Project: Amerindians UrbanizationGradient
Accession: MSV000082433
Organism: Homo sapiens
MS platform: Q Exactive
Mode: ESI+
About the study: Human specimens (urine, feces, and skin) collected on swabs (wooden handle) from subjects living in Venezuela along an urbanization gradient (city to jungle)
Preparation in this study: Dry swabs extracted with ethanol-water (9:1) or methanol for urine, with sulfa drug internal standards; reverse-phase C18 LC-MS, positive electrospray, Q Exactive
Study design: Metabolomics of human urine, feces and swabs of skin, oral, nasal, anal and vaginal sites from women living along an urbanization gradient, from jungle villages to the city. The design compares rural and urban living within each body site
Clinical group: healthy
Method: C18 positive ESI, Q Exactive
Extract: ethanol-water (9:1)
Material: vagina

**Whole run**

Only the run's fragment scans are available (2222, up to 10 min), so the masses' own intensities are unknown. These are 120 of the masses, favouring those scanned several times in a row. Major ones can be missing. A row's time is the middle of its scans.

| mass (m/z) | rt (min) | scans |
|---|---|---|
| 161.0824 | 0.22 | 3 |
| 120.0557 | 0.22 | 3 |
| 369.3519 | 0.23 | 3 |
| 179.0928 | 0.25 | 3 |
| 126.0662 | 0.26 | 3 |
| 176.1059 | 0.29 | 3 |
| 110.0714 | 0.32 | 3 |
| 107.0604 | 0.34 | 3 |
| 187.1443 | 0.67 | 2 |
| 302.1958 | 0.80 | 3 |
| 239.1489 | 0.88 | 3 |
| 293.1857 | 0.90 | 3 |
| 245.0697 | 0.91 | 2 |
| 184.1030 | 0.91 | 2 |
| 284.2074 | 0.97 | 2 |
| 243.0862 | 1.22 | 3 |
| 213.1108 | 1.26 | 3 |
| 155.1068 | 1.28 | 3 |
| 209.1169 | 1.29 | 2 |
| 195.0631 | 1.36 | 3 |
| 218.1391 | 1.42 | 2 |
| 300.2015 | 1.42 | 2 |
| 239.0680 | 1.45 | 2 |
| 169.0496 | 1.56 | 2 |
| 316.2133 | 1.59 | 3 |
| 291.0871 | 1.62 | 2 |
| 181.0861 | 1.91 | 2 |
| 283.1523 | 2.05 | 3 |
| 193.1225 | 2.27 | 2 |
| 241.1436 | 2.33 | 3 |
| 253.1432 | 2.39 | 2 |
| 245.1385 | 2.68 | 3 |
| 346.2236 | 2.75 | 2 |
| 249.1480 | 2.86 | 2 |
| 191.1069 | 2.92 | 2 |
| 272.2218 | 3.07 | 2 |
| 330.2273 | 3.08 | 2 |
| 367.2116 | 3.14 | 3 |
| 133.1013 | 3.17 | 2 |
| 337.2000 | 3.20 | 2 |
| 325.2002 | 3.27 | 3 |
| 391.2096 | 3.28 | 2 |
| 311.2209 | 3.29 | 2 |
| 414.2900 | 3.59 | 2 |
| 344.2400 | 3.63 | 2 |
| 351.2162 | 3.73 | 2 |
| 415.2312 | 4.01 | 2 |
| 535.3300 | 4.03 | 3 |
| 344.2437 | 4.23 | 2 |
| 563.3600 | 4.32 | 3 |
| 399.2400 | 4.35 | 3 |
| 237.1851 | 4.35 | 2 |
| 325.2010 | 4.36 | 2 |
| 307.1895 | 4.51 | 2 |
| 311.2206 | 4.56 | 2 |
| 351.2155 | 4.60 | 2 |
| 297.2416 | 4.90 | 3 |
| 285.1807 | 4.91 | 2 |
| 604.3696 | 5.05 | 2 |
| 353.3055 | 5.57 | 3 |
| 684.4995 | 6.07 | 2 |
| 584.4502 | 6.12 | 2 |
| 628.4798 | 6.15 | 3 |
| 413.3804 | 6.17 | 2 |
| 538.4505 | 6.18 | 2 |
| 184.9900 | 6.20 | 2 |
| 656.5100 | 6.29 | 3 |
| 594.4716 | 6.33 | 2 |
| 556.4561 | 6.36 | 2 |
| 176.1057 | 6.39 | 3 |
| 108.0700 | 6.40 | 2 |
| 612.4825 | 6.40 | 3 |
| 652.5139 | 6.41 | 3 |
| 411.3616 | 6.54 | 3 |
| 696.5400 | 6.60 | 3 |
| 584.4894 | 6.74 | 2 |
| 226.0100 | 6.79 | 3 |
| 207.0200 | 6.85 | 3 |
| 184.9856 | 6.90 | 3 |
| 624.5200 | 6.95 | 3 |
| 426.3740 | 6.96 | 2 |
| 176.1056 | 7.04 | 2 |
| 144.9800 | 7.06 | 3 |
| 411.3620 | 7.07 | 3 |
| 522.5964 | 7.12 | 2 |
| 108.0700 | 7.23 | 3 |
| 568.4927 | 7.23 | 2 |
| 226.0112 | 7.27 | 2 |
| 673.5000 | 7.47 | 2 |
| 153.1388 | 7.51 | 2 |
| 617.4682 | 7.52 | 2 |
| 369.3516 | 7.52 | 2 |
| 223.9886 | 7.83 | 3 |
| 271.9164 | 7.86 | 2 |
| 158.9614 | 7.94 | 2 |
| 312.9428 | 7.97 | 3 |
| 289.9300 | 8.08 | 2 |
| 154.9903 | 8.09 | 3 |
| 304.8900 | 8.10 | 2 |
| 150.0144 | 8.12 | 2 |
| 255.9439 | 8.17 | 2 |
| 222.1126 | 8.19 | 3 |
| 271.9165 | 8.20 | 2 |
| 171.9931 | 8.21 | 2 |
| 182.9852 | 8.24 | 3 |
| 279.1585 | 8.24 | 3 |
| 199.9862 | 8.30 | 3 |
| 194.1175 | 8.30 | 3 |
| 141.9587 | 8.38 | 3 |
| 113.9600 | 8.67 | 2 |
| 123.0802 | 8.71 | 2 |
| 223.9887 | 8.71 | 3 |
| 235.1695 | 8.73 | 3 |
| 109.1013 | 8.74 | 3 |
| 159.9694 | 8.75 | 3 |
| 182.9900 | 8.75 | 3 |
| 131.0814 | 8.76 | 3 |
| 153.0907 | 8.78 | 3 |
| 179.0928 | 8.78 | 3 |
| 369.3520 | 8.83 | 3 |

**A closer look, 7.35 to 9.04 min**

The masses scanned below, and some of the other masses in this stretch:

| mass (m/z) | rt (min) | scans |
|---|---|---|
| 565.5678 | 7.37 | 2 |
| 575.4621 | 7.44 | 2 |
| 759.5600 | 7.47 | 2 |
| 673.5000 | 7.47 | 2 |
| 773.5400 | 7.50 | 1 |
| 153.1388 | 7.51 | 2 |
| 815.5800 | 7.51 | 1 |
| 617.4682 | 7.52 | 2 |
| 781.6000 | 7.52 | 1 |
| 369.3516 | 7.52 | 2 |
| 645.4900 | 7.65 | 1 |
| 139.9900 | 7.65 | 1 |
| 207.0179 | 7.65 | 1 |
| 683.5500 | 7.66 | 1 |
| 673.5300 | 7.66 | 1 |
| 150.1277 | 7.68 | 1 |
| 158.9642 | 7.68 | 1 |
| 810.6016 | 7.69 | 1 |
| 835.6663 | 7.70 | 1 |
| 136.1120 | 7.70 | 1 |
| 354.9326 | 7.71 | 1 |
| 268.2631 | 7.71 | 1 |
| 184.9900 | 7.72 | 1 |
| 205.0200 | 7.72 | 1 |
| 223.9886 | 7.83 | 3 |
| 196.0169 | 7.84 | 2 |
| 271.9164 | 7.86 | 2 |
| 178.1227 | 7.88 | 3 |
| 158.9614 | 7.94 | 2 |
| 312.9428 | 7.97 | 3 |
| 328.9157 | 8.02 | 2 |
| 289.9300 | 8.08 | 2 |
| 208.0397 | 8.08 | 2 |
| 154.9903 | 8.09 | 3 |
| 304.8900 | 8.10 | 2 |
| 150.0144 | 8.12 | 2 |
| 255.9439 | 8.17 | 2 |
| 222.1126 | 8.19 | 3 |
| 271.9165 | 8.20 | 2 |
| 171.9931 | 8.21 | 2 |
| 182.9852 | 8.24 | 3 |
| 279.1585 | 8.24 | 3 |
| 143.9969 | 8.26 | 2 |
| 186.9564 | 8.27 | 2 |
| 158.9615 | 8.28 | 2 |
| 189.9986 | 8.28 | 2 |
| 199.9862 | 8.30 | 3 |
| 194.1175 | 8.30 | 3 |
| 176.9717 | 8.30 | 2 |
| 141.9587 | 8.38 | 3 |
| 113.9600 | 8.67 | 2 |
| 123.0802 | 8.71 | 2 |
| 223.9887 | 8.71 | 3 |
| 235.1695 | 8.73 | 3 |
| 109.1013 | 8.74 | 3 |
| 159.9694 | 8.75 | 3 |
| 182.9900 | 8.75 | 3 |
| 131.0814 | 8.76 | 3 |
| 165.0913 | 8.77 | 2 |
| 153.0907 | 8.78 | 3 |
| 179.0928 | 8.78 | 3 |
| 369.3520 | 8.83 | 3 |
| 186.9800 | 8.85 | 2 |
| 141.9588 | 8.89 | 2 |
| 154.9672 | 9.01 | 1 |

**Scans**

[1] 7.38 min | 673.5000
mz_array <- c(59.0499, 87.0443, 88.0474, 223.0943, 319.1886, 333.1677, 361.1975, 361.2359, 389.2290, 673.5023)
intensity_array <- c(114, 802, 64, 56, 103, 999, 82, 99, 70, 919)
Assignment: Fragments with one fitting formula: 87.0443 C4H7O2+, 59.0499 C3H7O+. Tentative formulas, best first: C39H70NaO7+ 0.13.

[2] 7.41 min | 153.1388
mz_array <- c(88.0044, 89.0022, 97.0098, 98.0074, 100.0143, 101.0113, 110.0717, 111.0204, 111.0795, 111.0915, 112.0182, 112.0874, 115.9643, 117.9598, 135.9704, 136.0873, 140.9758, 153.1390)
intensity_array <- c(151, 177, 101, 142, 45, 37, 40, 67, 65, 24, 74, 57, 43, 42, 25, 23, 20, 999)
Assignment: Ion formula C9H17N2+; adduct and structure open. This scan alone may not settle the call.

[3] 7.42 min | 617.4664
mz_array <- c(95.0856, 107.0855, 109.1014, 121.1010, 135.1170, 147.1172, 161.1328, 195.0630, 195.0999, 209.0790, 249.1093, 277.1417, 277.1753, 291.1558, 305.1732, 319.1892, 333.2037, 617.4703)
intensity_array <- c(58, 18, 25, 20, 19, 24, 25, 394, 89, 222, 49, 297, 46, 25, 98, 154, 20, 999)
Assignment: Fragments with one fitting formula: 161.1328 C12H17+, 147.1172 C11H15+, 109.1014 C8H13+, 95.0856 C7H11+.

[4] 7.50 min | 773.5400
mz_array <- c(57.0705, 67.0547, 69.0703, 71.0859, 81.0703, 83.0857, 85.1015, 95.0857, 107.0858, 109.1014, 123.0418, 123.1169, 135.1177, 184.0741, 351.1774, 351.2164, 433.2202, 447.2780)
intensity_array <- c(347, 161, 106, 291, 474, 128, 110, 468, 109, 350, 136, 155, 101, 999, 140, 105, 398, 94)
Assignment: Fragments with one fitting formula: 135.1177 C10H15+, 123.1169 C9H15+, 109.1014 C8H13+, 107.0858 C8H11+, 95.0857 C7H11+, 85.1015 C6H13+, 83.0857 C6H11+, 81.0703 C6H9+, 71.0859 C5H11+, 69.0703 C5H9+, 67.0547 C5H7+, 57.0705 C4H9+.

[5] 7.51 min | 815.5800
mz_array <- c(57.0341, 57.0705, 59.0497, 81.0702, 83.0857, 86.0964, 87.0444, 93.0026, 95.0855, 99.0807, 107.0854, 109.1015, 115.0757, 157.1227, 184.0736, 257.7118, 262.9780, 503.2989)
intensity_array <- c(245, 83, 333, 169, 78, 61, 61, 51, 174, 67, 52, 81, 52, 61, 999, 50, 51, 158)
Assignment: Fragments with one fitting formula: 109.1015 C8H13+, 107.0854 C8H11+, 95.0855 C7H11+, 87.0444 C4H7O2+, 86.0964 C5H12N+, 83.0857 C6H11+, 81.0702 C6H9+, 59.0497 C3H7O+, 57.0705 C4H9+, 57.0341 C3H5O+.

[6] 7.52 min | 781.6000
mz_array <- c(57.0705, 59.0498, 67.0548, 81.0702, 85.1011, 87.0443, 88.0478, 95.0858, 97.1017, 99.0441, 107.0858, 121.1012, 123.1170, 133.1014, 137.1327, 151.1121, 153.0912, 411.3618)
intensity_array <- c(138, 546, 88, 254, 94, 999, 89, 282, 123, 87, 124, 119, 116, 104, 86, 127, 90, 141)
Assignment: Fragments with one fitting formula: 137.1327 C10H17+, 123.1170 C9H15+, 107.0858 C8H11+, 97.1017 C7H13+, 95.0858 C7H11+, 87.0443 C4H7O2+, 85.1011 C6H13+, 81.0702 C6H9+, 67.0548 C5H7+, 59.0498 C3H7O+, 57.0705 C4H9+.

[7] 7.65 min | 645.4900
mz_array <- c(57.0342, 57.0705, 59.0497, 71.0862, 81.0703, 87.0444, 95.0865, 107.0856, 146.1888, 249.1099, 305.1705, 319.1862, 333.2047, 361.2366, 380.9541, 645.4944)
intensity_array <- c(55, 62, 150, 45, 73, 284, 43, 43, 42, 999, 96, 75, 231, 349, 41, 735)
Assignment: Fragments with one fitting formula: 87.0444 C4H7O2+, 81.0703 C6H9+, 59.0497 C3H7O+, 57.0705 C4H9+, 57.0342 C3H5O+.

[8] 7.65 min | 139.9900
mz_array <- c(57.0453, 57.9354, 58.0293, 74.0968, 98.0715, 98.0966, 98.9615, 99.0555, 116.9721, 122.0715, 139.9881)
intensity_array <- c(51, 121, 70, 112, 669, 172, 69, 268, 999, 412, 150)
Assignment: Likely inorganic or metal-containing ion. This scan alone may not settle the call. (p = 0.78)

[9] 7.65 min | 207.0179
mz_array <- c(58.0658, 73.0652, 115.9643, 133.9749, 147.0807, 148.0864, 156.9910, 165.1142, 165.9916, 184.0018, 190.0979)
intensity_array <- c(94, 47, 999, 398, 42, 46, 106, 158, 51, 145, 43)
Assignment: Likely inorganic or metal-containing ion. This scan alone may not settle the call. (p = 0.76)

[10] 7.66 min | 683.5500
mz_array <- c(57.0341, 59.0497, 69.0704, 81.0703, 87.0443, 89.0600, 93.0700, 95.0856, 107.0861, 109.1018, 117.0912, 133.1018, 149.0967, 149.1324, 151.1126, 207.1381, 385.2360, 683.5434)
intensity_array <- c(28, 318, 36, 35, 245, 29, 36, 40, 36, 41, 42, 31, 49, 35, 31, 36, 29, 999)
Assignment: Fragments with one fitting formula: 151.1126 C10H15O+, 149.1324 C11H17+, 109.1018 C8H13+, 107.0861 C8H11+, 95.0856 C7H11+, 93.0700 C7H9+, 89.0600 C4H9O2+, 87.0443 C4H7O2+, 81.0703 C6H9+, 69.0704 C5H9+, 59.0497 C3H7O+, 57.0341 C3H5O+. Tentative formulas, best first: C40H75O8+ 0.12.

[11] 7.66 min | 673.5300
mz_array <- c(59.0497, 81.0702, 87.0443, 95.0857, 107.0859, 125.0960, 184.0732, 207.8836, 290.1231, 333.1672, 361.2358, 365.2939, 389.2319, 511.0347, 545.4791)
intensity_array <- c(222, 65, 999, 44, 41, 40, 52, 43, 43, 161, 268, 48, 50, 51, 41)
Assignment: Fragments with one fitting formula: 87.0443 C4H7O2+, 81.0702 C6H9+, 59.0497 C3H7O+.

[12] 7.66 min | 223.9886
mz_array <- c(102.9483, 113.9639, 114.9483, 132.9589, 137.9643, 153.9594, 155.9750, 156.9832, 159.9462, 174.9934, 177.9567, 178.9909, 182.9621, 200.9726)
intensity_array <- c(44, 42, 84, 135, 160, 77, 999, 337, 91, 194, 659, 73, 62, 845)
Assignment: Likely inorganic or metal-containing ion. (p = 0.80)

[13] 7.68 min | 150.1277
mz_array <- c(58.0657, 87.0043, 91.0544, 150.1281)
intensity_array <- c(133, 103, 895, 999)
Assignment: [M]+ of C10H16N; best candidate, uncertain: Benzyltrimethylammonium, C[N+](C)(C)Cc1ccccc1. (p = 0.64).
Peak assignments:
58.0657 = C3H8N+ (loss of C7H8)
91.0544 = C7H7+ (loss of C3H9N)
150.1281 = C10H16N+ precursor
Chance of each structure for C10H16N [M]+:
Benzyltrimethylammonium, C[N+](C)(C)Cc1ccccc1: 0.64
something else: 0.36

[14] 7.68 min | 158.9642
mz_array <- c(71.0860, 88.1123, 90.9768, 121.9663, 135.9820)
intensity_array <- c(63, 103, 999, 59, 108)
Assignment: Likely salt cluster ion. (p = 0.80)

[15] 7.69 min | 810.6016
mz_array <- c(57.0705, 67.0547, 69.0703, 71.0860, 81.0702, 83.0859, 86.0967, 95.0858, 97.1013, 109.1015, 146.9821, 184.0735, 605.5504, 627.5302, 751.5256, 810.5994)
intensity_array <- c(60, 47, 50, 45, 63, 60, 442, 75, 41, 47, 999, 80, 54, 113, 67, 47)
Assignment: Ion formula probably C46H85NO8P+. This scan alone may not settle the call. Much of the strong signal is not assigned to this ion.

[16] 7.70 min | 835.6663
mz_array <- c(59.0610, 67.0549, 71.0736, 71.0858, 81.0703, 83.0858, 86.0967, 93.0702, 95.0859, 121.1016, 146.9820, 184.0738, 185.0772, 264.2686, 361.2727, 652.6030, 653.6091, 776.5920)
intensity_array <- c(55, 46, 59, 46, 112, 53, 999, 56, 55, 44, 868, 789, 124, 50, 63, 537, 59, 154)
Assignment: Ion formula probably C47H93N2NaO6P+. (p = 0.65).
Peak assignments:
59.0610 = C2H7N2+
67.0549 = C5H7+
71.0858 = C5H11+
81.0703 = C6H9+
83.0858 = C6H11+
86.0967 = C5H12N+
93.0702 = C7H9+
95.0859 = C7H11+
146.9820 = C2H5NaO4P+
776.5920 = C44H84NNaO6P+ (loss of C3H9N)

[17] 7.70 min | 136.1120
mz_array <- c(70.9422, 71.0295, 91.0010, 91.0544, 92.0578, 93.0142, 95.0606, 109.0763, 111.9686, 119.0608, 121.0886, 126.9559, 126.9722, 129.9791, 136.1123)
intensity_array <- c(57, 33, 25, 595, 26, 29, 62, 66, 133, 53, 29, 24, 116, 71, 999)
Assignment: Ion formula probably C9H14N+. This scan alone may not settle the call. (p = 0.84).
Peak assignments:
91.0544 = C7H7+ (loss of C2H7N)
136.1123 = C9H14N+ precursor

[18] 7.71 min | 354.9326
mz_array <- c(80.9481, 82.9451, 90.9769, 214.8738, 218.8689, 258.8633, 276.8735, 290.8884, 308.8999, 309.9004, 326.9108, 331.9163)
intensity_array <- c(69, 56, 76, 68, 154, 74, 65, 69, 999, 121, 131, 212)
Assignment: Likely inorganic or metal-containing ion. (p = 0.80)

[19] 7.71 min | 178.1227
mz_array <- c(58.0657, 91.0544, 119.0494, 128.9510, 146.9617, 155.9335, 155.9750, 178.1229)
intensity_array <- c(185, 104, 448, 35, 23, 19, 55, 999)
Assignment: Likely formula C11H16NO ([M]+, ion C11H16NO+). This scan alone may not settle the call. (p = 0.82).
Peak assignments:
58.0657 = C3H8N+ (loss of C8H8O)
91.0544 = C7H7+ (loss of C4H9NO)
119.0494 = C8H7O+ (loss of C3H9N)
178.1229 = C11H16NO+ precursor
Chance of each structure for C11H16NO [M]+:
(2-formylphenyl)methyl-trimethylazanium, C[N+](C)(C)Cc1ccccc1C=O: 0.31
trimethyl(phenacyl)azanium, C[N+](C)(C)CC(=O)c1ccccc1: 0.12
(3-formylphenyl)methyl-trimethylazanium, C[N+](C)(C)Cc1cccc(C=O)c1: 0.11
(4-formylphenyl)methyl-trimethylazanium, C[N+](C)(C)Cc1ccc(C=O)cc1: 0.09
something else: 0.37

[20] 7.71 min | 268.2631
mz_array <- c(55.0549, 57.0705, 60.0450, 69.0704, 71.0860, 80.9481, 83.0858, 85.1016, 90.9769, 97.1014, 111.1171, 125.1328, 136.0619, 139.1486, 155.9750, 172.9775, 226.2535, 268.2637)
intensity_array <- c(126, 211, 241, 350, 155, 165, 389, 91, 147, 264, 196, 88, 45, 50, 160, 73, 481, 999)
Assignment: Ion formula probably C17H34NO+. (p = 0.88).
Peak assignments:
55.0549 = C4H7+
57.0705 = C4H9+
60.0450 = C2H6NO+
69.0704 = C5H9+ (loss of C12H25NO)
71.0860 = C5H11+ (loss of C12H23NO)
83.0858 = C6H11+ (loss of C11H23NO)
85.1016 = C6H13+ (loss of C11H21NO)
97.1014 = C7H13+ (loss of C10H21NO)
111.1171 = C8H15+ (loss of C9H19NO)
125.1328 = C9H17+ (loss of C8H17NO)
139.1486 = C10H19+ (loss of C7H15NO)
226.2535 = C15H32N+ (loss of C2H2O)
268.2637 = C17H34NO+ precursor

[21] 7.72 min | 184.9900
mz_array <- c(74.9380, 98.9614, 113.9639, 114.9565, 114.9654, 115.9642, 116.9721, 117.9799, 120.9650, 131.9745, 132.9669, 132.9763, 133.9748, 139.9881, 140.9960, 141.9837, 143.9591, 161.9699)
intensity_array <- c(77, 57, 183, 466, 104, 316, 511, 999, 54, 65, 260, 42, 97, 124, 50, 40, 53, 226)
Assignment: Likely inorganic or metal-containing ion. (p = 0.80)

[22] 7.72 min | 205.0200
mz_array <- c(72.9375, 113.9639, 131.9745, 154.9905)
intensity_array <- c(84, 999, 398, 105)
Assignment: Likely inorganic or metal-containing ion. (p = 0.80)

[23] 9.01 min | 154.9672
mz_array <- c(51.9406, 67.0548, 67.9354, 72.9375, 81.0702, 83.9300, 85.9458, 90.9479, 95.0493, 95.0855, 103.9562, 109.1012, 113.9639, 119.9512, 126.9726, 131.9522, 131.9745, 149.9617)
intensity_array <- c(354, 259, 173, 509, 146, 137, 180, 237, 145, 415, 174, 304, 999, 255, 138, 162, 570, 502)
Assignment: Likely inorganic or metal-containing ion. (p = 0.80)

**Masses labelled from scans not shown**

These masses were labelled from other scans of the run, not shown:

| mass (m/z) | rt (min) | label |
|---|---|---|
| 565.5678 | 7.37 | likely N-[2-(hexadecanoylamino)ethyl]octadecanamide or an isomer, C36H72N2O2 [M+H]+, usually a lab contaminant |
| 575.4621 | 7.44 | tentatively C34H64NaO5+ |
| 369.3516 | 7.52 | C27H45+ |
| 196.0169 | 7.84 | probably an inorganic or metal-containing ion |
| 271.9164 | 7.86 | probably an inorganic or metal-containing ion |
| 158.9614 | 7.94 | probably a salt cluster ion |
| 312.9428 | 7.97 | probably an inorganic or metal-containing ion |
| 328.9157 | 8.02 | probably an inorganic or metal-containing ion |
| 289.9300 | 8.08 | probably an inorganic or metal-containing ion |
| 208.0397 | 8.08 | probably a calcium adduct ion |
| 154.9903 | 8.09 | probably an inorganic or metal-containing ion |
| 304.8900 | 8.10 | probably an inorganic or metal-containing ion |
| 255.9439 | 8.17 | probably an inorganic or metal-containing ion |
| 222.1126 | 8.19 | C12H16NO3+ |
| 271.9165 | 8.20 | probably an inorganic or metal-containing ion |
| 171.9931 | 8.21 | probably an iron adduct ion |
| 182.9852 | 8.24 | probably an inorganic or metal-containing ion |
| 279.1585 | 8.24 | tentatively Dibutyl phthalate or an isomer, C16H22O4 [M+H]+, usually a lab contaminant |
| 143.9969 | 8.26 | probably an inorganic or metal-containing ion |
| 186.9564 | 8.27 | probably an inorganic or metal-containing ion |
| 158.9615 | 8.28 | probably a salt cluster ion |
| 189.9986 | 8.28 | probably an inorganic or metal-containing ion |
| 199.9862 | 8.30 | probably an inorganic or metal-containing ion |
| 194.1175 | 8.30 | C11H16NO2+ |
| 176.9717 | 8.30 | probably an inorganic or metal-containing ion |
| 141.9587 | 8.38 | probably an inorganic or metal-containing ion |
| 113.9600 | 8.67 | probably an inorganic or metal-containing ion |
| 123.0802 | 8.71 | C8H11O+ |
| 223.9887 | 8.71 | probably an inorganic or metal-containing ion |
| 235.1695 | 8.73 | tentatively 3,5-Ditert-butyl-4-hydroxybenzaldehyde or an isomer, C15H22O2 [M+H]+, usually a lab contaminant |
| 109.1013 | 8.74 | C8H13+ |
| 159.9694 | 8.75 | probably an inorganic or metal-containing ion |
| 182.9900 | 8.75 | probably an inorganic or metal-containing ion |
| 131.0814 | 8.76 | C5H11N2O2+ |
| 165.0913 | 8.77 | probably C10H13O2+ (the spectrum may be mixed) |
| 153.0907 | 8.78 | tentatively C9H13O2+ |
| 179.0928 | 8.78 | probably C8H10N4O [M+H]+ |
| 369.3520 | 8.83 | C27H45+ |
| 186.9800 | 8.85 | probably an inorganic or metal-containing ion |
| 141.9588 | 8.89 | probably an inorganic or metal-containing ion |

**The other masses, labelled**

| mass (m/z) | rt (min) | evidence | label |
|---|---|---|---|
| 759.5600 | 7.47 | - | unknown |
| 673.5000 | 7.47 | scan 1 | unknown |
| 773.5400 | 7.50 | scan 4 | unknown |
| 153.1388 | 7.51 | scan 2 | probably C9H17N2+ |
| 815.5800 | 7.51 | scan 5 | unknown |
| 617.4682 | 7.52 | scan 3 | unknown |
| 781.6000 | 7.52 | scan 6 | unknown |
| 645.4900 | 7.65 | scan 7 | unknown |
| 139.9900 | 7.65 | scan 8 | probably an inorganic or metal-containing ion |
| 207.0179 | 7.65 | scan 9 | probably an inorganic or metal-containing ion |
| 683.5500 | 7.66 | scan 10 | unknown |
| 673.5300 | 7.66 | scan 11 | unknown |
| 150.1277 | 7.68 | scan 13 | tentatively Benzyltrimethylammonium, C10H16N [M]+, usually a lab contaminant |
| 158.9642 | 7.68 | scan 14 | probably a salt cluster ion |
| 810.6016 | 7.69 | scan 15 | tentatively C46H85NO8P+ (the spectrum may be mixed) |
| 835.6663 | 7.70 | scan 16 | tentatively C47H93N2NaO6P+ |
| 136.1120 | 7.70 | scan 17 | tentatively C9H14N+ |
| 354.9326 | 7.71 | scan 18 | probably an inorganic or metal-containing ion |
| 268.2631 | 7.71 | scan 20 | tentatively C17H34NO+ |
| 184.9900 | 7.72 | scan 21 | probably an inorganic or metal-containing ion |
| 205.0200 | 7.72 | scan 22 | probably an inorganic or metal-containing ion |
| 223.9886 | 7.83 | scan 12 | probably an inorganic or metal-containing ion |
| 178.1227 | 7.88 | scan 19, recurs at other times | probably C11H16NO [M]+ (perhaps background, or a peak's tail) |
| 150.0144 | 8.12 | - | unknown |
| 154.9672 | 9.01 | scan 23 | probably an inorganic or metal-containing ion |